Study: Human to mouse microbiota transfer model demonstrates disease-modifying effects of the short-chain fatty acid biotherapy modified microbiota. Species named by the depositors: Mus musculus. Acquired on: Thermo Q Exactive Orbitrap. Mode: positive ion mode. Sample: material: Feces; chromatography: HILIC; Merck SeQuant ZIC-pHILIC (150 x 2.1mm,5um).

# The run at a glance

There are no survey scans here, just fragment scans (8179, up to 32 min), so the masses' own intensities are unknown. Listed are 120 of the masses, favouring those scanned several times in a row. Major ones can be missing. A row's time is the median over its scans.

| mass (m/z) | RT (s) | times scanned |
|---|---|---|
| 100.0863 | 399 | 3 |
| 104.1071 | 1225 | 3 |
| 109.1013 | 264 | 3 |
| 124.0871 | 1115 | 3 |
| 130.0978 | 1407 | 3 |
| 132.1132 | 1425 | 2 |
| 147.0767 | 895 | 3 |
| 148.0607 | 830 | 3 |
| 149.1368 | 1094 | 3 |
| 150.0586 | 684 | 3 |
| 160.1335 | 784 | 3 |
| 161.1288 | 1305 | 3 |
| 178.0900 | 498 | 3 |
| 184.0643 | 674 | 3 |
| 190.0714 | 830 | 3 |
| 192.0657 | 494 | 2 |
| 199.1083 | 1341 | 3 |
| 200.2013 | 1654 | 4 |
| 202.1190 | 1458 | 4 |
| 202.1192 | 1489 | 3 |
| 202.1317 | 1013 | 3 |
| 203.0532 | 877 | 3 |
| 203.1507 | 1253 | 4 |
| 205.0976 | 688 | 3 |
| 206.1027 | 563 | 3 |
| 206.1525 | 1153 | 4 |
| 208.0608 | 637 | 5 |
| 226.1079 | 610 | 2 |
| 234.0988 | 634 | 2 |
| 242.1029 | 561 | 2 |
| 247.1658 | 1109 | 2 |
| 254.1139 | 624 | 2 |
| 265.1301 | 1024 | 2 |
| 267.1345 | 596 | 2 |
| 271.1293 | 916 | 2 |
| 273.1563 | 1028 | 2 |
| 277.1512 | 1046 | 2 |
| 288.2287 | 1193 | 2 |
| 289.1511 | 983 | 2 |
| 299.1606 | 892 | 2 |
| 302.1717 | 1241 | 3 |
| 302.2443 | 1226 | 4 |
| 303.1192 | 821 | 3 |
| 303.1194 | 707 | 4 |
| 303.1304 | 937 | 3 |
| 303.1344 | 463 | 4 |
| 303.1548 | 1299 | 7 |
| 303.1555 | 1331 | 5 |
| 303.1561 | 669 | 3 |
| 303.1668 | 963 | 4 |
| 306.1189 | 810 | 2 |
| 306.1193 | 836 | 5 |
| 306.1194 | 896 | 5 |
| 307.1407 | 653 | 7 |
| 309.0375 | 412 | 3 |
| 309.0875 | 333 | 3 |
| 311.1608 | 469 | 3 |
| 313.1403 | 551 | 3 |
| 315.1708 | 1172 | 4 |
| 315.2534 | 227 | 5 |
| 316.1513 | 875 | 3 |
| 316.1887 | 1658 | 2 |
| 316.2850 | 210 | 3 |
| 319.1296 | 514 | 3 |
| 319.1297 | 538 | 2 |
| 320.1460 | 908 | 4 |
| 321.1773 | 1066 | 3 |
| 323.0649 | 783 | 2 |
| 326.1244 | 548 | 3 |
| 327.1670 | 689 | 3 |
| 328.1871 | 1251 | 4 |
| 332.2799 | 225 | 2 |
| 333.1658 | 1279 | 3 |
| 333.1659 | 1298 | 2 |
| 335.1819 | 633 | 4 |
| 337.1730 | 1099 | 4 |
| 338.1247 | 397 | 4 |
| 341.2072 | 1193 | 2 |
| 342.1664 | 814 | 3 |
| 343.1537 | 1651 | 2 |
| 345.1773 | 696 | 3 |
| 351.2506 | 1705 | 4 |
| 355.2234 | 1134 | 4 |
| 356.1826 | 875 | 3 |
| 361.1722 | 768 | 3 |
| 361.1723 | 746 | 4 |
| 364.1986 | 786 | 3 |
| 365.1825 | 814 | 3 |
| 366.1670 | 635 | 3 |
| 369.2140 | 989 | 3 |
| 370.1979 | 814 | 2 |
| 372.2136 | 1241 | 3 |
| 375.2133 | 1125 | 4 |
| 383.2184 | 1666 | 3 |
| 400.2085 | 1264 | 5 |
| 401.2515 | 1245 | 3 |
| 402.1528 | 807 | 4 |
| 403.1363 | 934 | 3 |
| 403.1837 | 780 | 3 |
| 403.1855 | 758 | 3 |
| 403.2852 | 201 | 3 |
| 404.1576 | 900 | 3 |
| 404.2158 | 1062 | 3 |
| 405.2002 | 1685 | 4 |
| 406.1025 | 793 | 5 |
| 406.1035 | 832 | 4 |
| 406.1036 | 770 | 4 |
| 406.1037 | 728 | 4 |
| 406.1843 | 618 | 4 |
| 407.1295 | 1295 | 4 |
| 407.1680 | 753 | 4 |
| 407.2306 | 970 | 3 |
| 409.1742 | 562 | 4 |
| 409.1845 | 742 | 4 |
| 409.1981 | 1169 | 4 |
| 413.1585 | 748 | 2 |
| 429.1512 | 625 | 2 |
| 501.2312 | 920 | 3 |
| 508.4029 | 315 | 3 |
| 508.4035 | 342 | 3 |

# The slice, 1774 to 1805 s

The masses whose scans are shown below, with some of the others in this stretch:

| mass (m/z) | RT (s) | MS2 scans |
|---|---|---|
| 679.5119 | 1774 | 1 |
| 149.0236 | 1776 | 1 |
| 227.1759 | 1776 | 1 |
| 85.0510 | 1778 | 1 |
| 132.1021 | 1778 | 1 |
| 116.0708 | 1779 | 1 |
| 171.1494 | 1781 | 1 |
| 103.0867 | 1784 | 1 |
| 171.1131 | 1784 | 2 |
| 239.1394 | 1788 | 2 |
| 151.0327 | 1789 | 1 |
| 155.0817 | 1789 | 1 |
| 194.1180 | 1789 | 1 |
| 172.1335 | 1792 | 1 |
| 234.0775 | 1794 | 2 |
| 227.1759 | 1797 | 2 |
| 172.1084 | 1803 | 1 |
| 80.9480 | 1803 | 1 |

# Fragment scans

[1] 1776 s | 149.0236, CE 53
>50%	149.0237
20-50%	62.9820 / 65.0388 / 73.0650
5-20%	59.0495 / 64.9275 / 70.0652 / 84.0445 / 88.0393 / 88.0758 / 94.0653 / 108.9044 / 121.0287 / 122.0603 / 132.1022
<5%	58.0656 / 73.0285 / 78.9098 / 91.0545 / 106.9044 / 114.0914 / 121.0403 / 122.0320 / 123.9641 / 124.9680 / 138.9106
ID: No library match. No formula scored well. Losses from the precursor: CO to 121.0287. Fragments with one fitting formula: 88.0393 C3H6NO2+, 84.0445 C4H6NO+, 73.0285 C3H5O2+, 70.0652 C4H8N+. Often a marker: 84.0445 (glutamate or glutamine fragment), 70.0652 (proline immonium); isomers are possible. The spectrum may be mixed.

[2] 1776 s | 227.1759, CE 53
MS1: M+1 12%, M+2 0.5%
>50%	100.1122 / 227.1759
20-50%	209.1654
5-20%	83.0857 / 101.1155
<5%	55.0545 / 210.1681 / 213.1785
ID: Ion formula C12H23N2O2+; adduct and structure open. Confidence 1.00.
Fragment ions:
m/z 83.0857 C6H11+ (C6H12N2O2 lost)
m/z 100.1122 C6H14N+ (C6H9NO2 lost)
m/z 209.1654 C12H21N2O+ (H2O lost)
m/z 227.1759 precursor

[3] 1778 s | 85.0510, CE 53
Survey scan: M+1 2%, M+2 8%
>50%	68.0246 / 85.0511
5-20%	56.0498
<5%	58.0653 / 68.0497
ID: Ion C2H5N4+, likely [M+H]+ of C2H4N4; structure open. Confidence 1.00.
Chance of each structure for C2H4N4 [M+H]+:
Cyanoguanidine, N#CNC(=N)N (0.22)
4-imino-1H-diazet-3-amine, N=C1NN=C1N (0.05)
1,3-diazete-2,4-diamine, NC1=NC(N)=N1 (0.03)
none of these (0.70)

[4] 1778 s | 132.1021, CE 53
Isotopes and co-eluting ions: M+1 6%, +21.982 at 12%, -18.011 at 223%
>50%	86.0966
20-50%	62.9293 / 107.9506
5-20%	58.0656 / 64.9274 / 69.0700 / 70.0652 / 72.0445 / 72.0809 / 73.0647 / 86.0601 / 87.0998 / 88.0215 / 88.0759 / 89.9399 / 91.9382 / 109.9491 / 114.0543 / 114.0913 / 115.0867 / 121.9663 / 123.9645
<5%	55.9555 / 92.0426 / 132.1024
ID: Ion formula C6H14NO2+; adduct and structure open. Confidence 1.00.
Fragment ions:
m/z 58.0656 C3H8N+ (C3H6O2 lost)
m/z 69.0700 C5H9+ (CH5NO2 lost)
m/z 70.0652 C4H8N+ (C2H6O2 lost)
m/z 72.0445 C3H6NO+ (C3H8O lost)
m/z 72.0809 C4H10N+ (C2H4O2 lost)
m/z 73.0647 C4H9O+ (C2H5NO lost)
m/z 86.0601 C4H8NO+ (C2H6O lost)
m/z 86.0966 C5H12N+ (CH2O2 lost)
m/z 88.0759 C4H10NO+ (C2H4O lost)
m/z 114.0913 C6H12NO+ (H2O lost)
m/z 132.1024 precursor
Chance of each structure for C6H13NO2 [M+H]+:
Isoleucine, CCC(C)C(N)C(=O)O (0.13)
Leucine, CC(C)CC(N)C(=O)O (0.05)
none of these (0.82)

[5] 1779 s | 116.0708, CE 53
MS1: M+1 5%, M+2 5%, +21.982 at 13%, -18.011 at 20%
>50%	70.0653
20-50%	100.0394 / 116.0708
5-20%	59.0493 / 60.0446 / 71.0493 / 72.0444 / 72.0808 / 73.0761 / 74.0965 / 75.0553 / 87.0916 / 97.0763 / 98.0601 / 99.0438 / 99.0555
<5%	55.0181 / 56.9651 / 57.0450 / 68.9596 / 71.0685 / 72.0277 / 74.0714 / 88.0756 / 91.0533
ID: Ion C5H10NO2+, likely [M+H]+ of C5H9NO2; structure open. Confidence 0.86. Class: Carboxylic acids and derivatives.
Fragment ions:
m/z 59.0493 C3H7O+ (C2H3NO lost)
m/z 60.0446 C2H6NO+ (C3H4O lost)
m/z 70.0653 C4H8N+ (CH2O2 lost)
m/z 71.0493 C4H7O+ (CH3NO lost)
m/z 72.0444 C3H6NO+ (C2H4O lost)
m/z 72.0808 C4H10N+ (CO2 lost)
m/z 88.0756 C4H10NO+ (CO lost)
m/z 98.0601 C5H8NO+ (H2O lost)
m/z 99.0438 C5H7O2+ (NH3 lost)
m/z 100.0394 C4H6NO2+ (CH4 lost)
m/z 116.0708 precursor
Chance of each structure for C5H9NO2 [M+H]+:
Proline, O=C(O)C1CCCN1 (0.39)
none of these (0.61)

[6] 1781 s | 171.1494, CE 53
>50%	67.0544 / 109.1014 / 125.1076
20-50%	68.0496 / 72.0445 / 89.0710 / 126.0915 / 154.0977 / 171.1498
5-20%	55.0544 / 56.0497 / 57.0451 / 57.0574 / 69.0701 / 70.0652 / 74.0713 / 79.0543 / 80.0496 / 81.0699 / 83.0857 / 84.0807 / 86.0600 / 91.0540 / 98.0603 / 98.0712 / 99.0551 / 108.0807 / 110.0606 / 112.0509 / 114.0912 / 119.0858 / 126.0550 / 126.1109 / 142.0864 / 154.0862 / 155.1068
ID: Ion C9H19N2O+, likely [M+H]+ of C9H18N2O; structure open. Confidence 0.75. The spectrum may be mixed.
Fragment ions:
m/z 55.0544 C4H7+ (C5H12N2O lost)
m/z 56.0497 C3H6N+ (C6H13NO lost)
m/z 57.0451 C2H5N2+ (C7H14O lost)
m/z 67.0544 C5H7+ (C4H12N2O lost)
m/z 68.0496 C4H6N+ (C5H13NO lost)
m/z 69.0701 C5H9+ (C4H10N2O lost)
m/z 70.0652 C4H8N+ (C5H11NO lost)
m/z 72.0445 C3H6NO+ (C6H13N lost)
m/z 79.0543 C6H7+
m/z 80.0496 C5H6N+
m/z 81.0699 C6H9+ (C3H10N2O lost)
m/z 83.0857 C6H11+ (C3H8N2O lost)
m/z 84.0807 C5H10N+ (C4H9NO lost)
m/z 86.0600 C4H8NO+ (C5H11N lost)
m/z 89.0710 C3H9N2O+ (C6H10 lost)
m/z 91.0540 C7H7+
m/z 98.0603 C5H8NO+ (C4H11N lost)
m/z 99.0551 C4H7N2O+ (C5H12 lost)
m/z 108.0807 C7H10N+
m/z 109.1014 C8H13+ (CH6N2O lost)
m/z 114.0912 C6H12NO+ (C3H7N lost)
m/z 125.1076 C7H13N2+ (C2H6O lost)
m/z 126.0915 C7H12NO+ (C2H7N lost)
m/z 171.1498 precursor

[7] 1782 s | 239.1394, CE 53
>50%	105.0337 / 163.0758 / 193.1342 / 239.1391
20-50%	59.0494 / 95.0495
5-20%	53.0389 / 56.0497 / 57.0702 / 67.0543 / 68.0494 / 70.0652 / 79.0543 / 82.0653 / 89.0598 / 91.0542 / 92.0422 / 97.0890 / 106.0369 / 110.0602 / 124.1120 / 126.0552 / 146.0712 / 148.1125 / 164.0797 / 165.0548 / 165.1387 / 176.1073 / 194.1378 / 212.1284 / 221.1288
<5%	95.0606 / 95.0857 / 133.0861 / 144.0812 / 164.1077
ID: Ion formula C12H19N2O3+; adduct and structure open. Confidence 0.99.
Fragment ions:
m/z 53.0389 C4H5+ (C8H14N2O3 lost)
m/z 56.0497 C3H6N+ (C9H13NO3 lost)
m/z 57.0702 C4H9+ (C8H10N2O3 lost)
m/z 59.0494 C3H7O+ (C9H12N2O2 lost)
m/z 67.0543 C5H7+ (C7H12N2O3 lost)
m/z 68.0494 C4H6N+ (C8H13NO3 lost)
m/z 70.0652 C4H8N+ (C8H11NO3 lost)
m/z 79.0543 C6H7+ (C6H12N2O3 lost)
m/z 82.0653 C5H8N+ (C7H11NO3 lost)
m/z 91.0542 C7H7+ (C5H12N2O3 lost)
m/z 95.0495 C6H7O+ (C6H12N2O2 lost)
m/z 95.0606 C5H7N2+ (C7H12O3 lost)
m/z 95.0857 C7H11+ (C5H8N2O3 lost)
m/z 105.0337 C7H5O+ (C5H14N2O2 lost)
m/z 110.0602 C6H8NO+ (C6H11NO2 lost)
m/z 124.1120 C8H14N+ (C4H5NO3 lost)
m/z 126.0552 C6H8NO2+ (C6H11NO lost)
m/z 144.0812 C10H10N+
m/z 148.1125 C10H14N+ (C2H5NO3 lost)
m/z 163.0758 C10H11O2+ (C2H8N2O lost)
m/z 164.1077 C10H14NO+ (C2H5NO2 lost)
m/z 165.0548 C9H9O3+ (C3H10N2 lost)
m/z 165.1387 C10H17N2+ (C2H2O3 lost)
m/z 176.1073 C11H14NO+ (CH5NO2 lost)
m/z 193.1342 C11H17N2O+ (CH2O2 lost)
m/z 212.1284 C11H18NO3+ (HCN lost)
m/z 221.1288 C12H17N2O2+ (H2O lost)
m/z 239.1391 precursor

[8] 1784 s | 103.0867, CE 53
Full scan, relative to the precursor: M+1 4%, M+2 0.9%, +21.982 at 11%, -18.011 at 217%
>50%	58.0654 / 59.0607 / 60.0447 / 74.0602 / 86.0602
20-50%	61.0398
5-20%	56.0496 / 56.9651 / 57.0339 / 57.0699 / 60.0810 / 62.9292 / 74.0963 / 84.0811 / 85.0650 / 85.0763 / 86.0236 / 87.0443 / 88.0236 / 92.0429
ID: Ion C4H11N2O+, likely [M+H]+ of C4H10N2O; structure open. Confidence 0.82.
Fragment ions:
m/z 56.0496 C3H6N+ (CH5NO lost)
m/z 57.0339 C3H5O+ (CH6N2 lost)
m/z 58.0654 C3H8N+ (CH3NO lost)
m/z 59.0607 C2H7N2+ (C2H4O lost)
m/z 60.0447 C2H6NO+ (C2H5N lost)
m/z 60.0810 C3H10N+ (HNCO lost)
m/z 74.0602 C3H8NO+ (CH3N lost)
m/z 85.0763 C4H9N2+ (H2O lost)
m/z 86.0602 C4H8NO+ (NH3 lost)

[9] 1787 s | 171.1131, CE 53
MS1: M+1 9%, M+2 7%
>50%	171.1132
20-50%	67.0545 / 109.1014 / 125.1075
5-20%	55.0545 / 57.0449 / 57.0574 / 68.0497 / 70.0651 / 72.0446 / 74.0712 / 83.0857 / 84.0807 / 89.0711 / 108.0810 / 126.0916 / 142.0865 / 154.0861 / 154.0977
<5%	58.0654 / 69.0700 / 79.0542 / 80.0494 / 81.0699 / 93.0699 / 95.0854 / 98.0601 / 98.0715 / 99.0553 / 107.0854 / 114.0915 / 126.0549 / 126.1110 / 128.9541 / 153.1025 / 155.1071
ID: Ion formula C8H15N2O2+; adduct and structure open. Confidence 0.96.
Fragment ions:
m/z 55.0545 C4H7+ (C4H8N2O2 lost)
m/z 57.0449 C2H5N2+ (C6H10O2 lost)
m/z 58.0654 C3H8N+ (C5H7NO2 lost)
m/z 67.0545 C5H7+ (C3H8N2O2 lost)
m/z 68.0497 C4H6N+ (C4H9NO2 lost)
m/z 69.0700 C5H9+ (C3H6N2O2 lost)
m/z 70.0651 C4H8N+ (C4H7NO2 lost)
m/z 72.0446 C3H6NO+ (C5H9NO lost)
m/z 79.0542 C6H7+ (C2H8N2O2 lost)
m/z 80.0494 C5H6N+ (C3H9NO2 lost)
m/z 81.0699 C6H9+ (C2H6N2O2 lost)
m/z 83.0857 C6H11+ (C2H4N2O2 lost)
m/z 84.0807 C5H10N+ (C3H5NO2 lost)
m/z 89.0711 C3H9N2O+ (C5H6O lost)
m/z 93.0699 C7H9+ (CH6N2O2 lost)
m/z 95.0854 C7H11+ (CH4N2O2 lost)
m/z 98.0601 C5H8NO+ (C3H7NO lost)
m/z 99.0553 C4H7N2O+ (C4H8O lost)
m/z 108.0810 C7H10N+ (CH5NO2 lost)
m/z 114.0915 C6H12NO+ (C2H3NO lost)
m/z 125.1075 C7H13N2+ (CH2O2 lost)
m/z 126.0549 C6H8NO2+ (C2H7N lost)
m/z 126.0916 C7H12NO+ (CH3NO lost)
m/z 142.0865 C7H12NO2+ (CH3N lost)
m/z 153.1025 C8H13N2O+ (H2O lost)
m/z 154.0861 C8H12NO2+ (NH3 lost)
m/z 171.1132 precursor

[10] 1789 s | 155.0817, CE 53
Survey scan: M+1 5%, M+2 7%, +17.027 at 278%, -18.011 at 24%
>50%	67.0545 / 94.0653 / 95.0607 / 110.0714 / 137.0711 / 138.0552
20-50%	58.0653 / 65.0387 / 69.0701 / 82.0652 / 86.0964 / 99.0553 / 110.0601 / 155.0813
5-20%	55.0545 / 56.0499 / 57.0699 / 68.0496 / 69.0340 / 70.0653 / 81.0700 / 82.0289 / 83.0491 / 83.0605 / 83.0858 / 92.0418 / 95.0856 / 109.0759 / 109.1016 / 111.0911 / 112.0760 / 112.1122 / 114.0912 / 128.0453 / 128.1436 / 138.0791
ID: Ion formula C7H11N2O2+; adduct and structure open. Confidence 1.00.
Fragment ions:
m/z 55.0545 C4H7+ (C3H4N2O2 lost)
m/z 56.0499 C3H6N+ (C4H5NO2 lost)
m/z 57.0699 C4H9+ (C3H2N2O2 lost)
m/z 58.0653 C3H8N+ (C4H3NO2 lost)
m/z 65.0387 C5H5+ (C2H6N2O2 lost)
m/z 67.0545 C5H7+ (C2H4N2O2 lost)
m/z 68.0496 C4H6N+ (C3H5NO2 lost)
m/z 69.0340 C4H5O+ (C3H6N2O lost)
m/z 69.0701 C5H9+ (C2H2N2O2 lost)
m/z 70.0653 C4H8N+ (C3H3NO2 lost)
m/z 81.0700 C6H9+ (CH2N2O2 lost)
m/z 82.0289 C4H4NO+ (C3H7NO lost)
m/z 82.0652 C5H8N+ (C2H3NO2 lost)
m/z 83.0491 C5H7O+ (C2H4N2O lost)
m/z 83.0605 C4H7N2+ (C3H4O2 lost)
m/z 83.0858 C6H11+ (CN2O2 lost)
m/z 94.0653 C6H8N+ (CH3NO2 lost)
m/z 95.0607 C5H7N2+ (C2H4O2 lost)
m/z 99.0553 C4H7N2O+ (C3H4O lost)
m/z 109.0759 C6H9N2+ (CH2O2 lost)
m/z 110.0601 C6H8NO+ (CH3NO lost)
m/z 111.0911 C6H11N2+ (CO2 lost)
m/z 137.0711 C7H9N2O+ (H2O lost)
m/z 138.0552 C7H8NO2+ (NH3 lost)
m/z 138.0791 C7H10N2O+•
m/z 155.0813 precursor

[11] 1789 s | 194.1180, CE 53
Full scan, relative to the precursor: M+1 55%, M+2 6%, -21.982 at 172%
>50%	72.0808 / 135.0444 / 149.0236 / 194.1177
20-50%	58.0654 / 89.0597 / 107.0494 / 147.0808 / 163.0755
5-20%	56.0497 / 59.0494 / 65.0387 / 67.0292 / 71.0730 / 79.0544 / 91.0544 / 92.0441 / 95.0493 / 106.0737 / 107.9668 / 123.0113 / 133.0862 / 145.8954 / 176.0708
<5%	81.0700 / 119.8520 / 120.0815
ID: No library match. No formula scored well. Losses from the precursor: CH5N to 163.0755, C3H9N to 135.0444. Fragments with one fitting formula: 120.0815 C8H10N+, 107.0494 C7H7O+, 95.0493 C6H7O+, 91.0544 C7H7+, 89.0597 C4H9O2+, 81.0700 C6H9+, 79.0544 C6H7+, 72.0808 C4H10N+, 65.0387 C5H5+, 59.0494 C3H7O+, 58.0654 C3H8N+, 56.0497 C3H6N+. Often a marker: 91.0544 (benzyl or tropylium), 89.0597 (polyethylene glycol unit); isomers are possible.

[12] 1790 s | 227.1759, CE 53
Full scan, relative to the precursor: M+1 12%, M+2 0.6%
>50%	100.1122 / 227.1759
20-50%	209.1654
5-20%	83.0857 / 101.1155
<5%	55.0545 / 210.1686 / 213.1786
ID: Ion formula C12H23N2O2+; adduct and structure open. Confidence 1.00.
Fragment ions:
m/z 83.0857 C6H11+ (C6H12N2O2 lost)
m/z 100.1122 C6H14N+ (C6H9NO2 lost)
m/z 209.1654 C12H21N2O+ (H2O lost)
m/z 227.1759 precursor

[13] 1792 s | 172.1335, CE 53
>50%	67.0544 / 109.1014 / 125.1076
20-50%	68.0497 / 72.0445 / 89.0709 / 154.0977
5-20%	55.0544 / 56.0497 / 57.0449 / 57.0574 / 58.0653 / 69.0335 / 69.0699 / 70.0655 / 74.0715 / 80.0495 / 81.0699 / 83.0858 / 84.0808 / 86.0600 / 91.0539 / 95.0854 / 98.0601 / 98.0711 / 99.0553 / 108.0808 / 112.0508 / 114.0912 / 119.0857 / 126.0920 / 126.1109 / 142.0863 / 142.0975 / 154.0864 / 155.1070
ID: Ion formula C9H18NO2+; adduct and structure open. Confidence 0.99.
Fragment ions:
m/z 55.0544 C4H7+ (C5H11NO2 lost)
m/z 56.0497 C3H6N+ (C6H12O2 lost)
m/z 58.0653 C3H8N+ (C6H10O2 lost)
m/z 67.0544 C5H7+ (C4H11NO2 lost)
m/z 68.0497 C4H6N+ (C5H12O2 lost)
m/z 69.0335 C4H5O+ (C5H13NO lost)
m/z 69.0699 C5H9+ (C4H9NO2 lost)
m/z 70.0655 C4H8N+ (C5H10O2 lost)
m/z 72.0445 C3H6NO+ (C6H12O lost)
m/z 80.0495 C5H6N+
m/z 81.0699 C6H9+ (C3H9NO2 lost)
m/z 83.0858 C6H11+ (C3H7NO2 lost)
m/z 84.0808 C5H10N+ (C4H8O2 lost)
m/z 86.0600 C4H8NO+ (C5H10O lost)
m/z 91.0539 C7H7+
m/z 95.0854 C7H11+ (C2H7NO2 lost)
m/z 98.0601 C5H8NO+ (C4H10O lost)
m/z 108.0808 C7H10N+
m/z 109.1014 C8H13+ (CH5NO2 lost)
m/z 114.0912 C6H12NO+ (C3H6O lost)
m/z 119.0857 C9H11+ (2 H2O + NH3 lost)
m/z 126.0920 C7H12NO+ (C2H6O lost)
m/z 142.0863 C7H12NO2+ (C2H6 lost)
m/z 155.1070 C9H15O2+ (NH3 lost)

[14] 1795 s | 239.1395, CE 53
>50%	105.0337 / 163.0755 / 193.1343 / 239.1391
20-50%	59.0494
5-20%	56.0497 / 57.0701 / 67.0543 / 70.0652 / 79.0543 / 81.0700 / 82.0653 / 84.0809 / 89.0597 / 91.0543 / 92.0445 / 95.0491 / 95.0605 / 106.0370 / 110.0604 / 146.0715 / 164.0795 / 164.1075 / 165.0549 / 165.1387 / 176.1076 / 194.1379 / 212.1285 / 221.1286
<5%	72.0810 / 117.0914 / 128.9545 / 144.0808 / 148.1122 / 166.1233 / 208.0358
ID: Ion formula C12H19N2O3+; adduct and structure open. Confidence 0.99.
Fragment ions:
m/z 56.0497 C3H6N+ (C9H13NO3 lost)
m/z 57.0701 C4H9+ (C8H10N2O3 lost)
m/z 59.0494 C3H7O+ (C9H12N2O2 lost)
m/z 67.0543 C5H7+ (C7H12N2O3 lost)
m/z 70.0652 C4H8N+ (C8H11NO3 lost)
m/z 72.0810 C4H10N+ (C8H9NO3 lost)
m/z 79.0543 C6H7+ (C6H12N2O3 lost)
m/z 81.0700 C6H9+ (C6H10N2O3 lost)
m/z 82.0653 C5H8N+ (C7H11NO3 lost)
m/z 84.0809 C5H10N+ (C7H9NO3 lost)
m/z 91.0543 C7H7+ (C5H12N2O3 lost)
m/z 95.0491 C6H7O+ (C6H12N2O2 lost)
m/z 95.0605 C5H7N2+ (C7H12O3 lost)
m/z 105.0337 C7H5O+ (C5H14N2O2 lost)
m/z 110.0604 C6H8NO+ (C6H11NO2 lost)
m/z 117.0914 C6H13O2+ (C6H6N2O lost)
m/z 144.0808 C10H10N+
m/z 148.1122 C10H14N+ (C2H5NO3 lost)
m/z 163.0755 C10H11O2+ (C2H8N2O lost)
m/z 164.1075 C10H14NO+ (C2H5NO2 lost)
m/z 165.0549 C9H9O3+ (C3H10N2 lost)
m/z 165.1387 C10H17N2+ (C2H2O3 lost)
m/z 166.1233 C10H16NO+ (C2H3NO2 lost)
m/z 176.1076 C11H14NO+ (CH5NO2 lost)
m/z 193.1343 C11H17N2O+ (CH2O2 lost)
m/z 212.1285 C11H18NO3+ (HCN lost)
m/z 221.1286 C12H17N2O2+ (H2O lost)
m/z 239.1391 precursor

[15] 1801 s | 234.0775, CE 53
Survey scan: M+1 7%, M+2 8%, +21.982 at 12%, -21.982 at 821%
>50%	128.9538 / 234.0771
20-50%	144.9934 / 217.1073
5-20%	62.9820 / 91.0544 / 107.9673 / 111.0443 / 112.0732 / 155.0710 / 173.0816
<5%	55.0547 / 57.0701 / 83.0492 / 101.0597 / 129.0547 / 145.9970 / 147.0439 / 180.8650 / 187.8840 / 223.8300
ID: Tentative composition C7H17NNaO4S+. Some main peaks are unassigned, so the spectrum may be mixed.

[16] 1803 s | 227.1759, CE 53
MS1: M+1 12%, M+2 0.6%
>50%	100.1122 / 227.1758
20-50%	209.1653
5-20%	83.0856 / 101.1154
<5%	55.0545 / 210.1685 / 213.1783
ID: Ion formula C12H23N2O2+; adduct and structure open. Confidence 1.00.
Fragment ions:
m/z 55.0545 C4H7+ (C8H16N2O2 lost)
m/z 83.0856 C6H11+ (C6H12N2O2 lost)
m/z 100.1122 C6H14N+ (C6H9NO2 lost)
m/z 209.1653 C12H21N2O+ (H2O lost)
m/z 227.1758 precursor

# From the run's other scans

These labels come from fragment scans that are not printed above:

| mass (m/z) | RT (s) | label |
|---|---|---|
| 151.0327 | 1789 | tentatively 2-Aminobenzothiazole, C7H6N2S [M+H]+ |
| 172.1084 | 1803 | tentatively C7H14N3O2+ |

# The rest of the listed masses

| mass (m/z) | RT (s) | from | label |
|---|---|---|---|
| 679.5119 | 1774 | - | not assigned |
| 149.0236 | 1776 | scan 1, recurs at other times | not assigned (perhaps background, or a peak's tail) |
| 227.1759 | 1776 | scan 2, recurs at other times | C12H23N2O2+ (perhaps background, or a peak's tail) |
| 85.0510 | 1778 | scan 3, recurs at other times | probably C2H4N4 [M+H]+ (perhaps background, or a peak's tail) |
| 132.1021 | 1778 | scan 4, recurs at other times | C6H14NO2+ (perhaps background, or a peak's tail) |
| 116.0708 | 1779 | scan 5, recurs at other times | probably C5H9NO2 [M+H]+ (perhaps background, or a peak's tail) |
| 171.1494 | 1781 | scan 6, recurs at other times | probably C9H18N2O [M+H]+ (the spectrum may be mixed) (perhaps background, or a peak's tail) |
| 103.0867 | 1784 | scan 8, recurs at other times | probably C4H10N2O [M+H]+ (perhaps background, or a peak's tail) |
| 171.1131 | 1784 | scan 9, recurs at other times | C8H15N2O2+ (perhaps background, or a peak's tail) |
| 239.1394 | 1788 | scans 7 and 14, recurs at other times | C12H19N2O3+ (perhaps background, or a peak's tail) |
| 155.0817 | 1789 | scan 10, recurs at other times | C7H11N2O2+ (perhaps background, or a peak's tail) |
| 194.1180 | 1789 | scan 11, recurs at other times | not assigned (perhaps background, or a peak's tail) |
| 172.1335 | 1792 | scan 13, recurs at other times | C9H18NO2+ (perhaps background, or a peak's tail) |
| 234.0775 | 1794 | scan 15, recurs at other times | tentatively C7H17NNaO4S+ (the spectrum may be mixed) (perhaps background, or a peak's tail) |
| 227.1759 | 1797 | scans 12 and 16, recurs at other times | C12H23N2O2+ (perhaps background, or a peak's tail) |
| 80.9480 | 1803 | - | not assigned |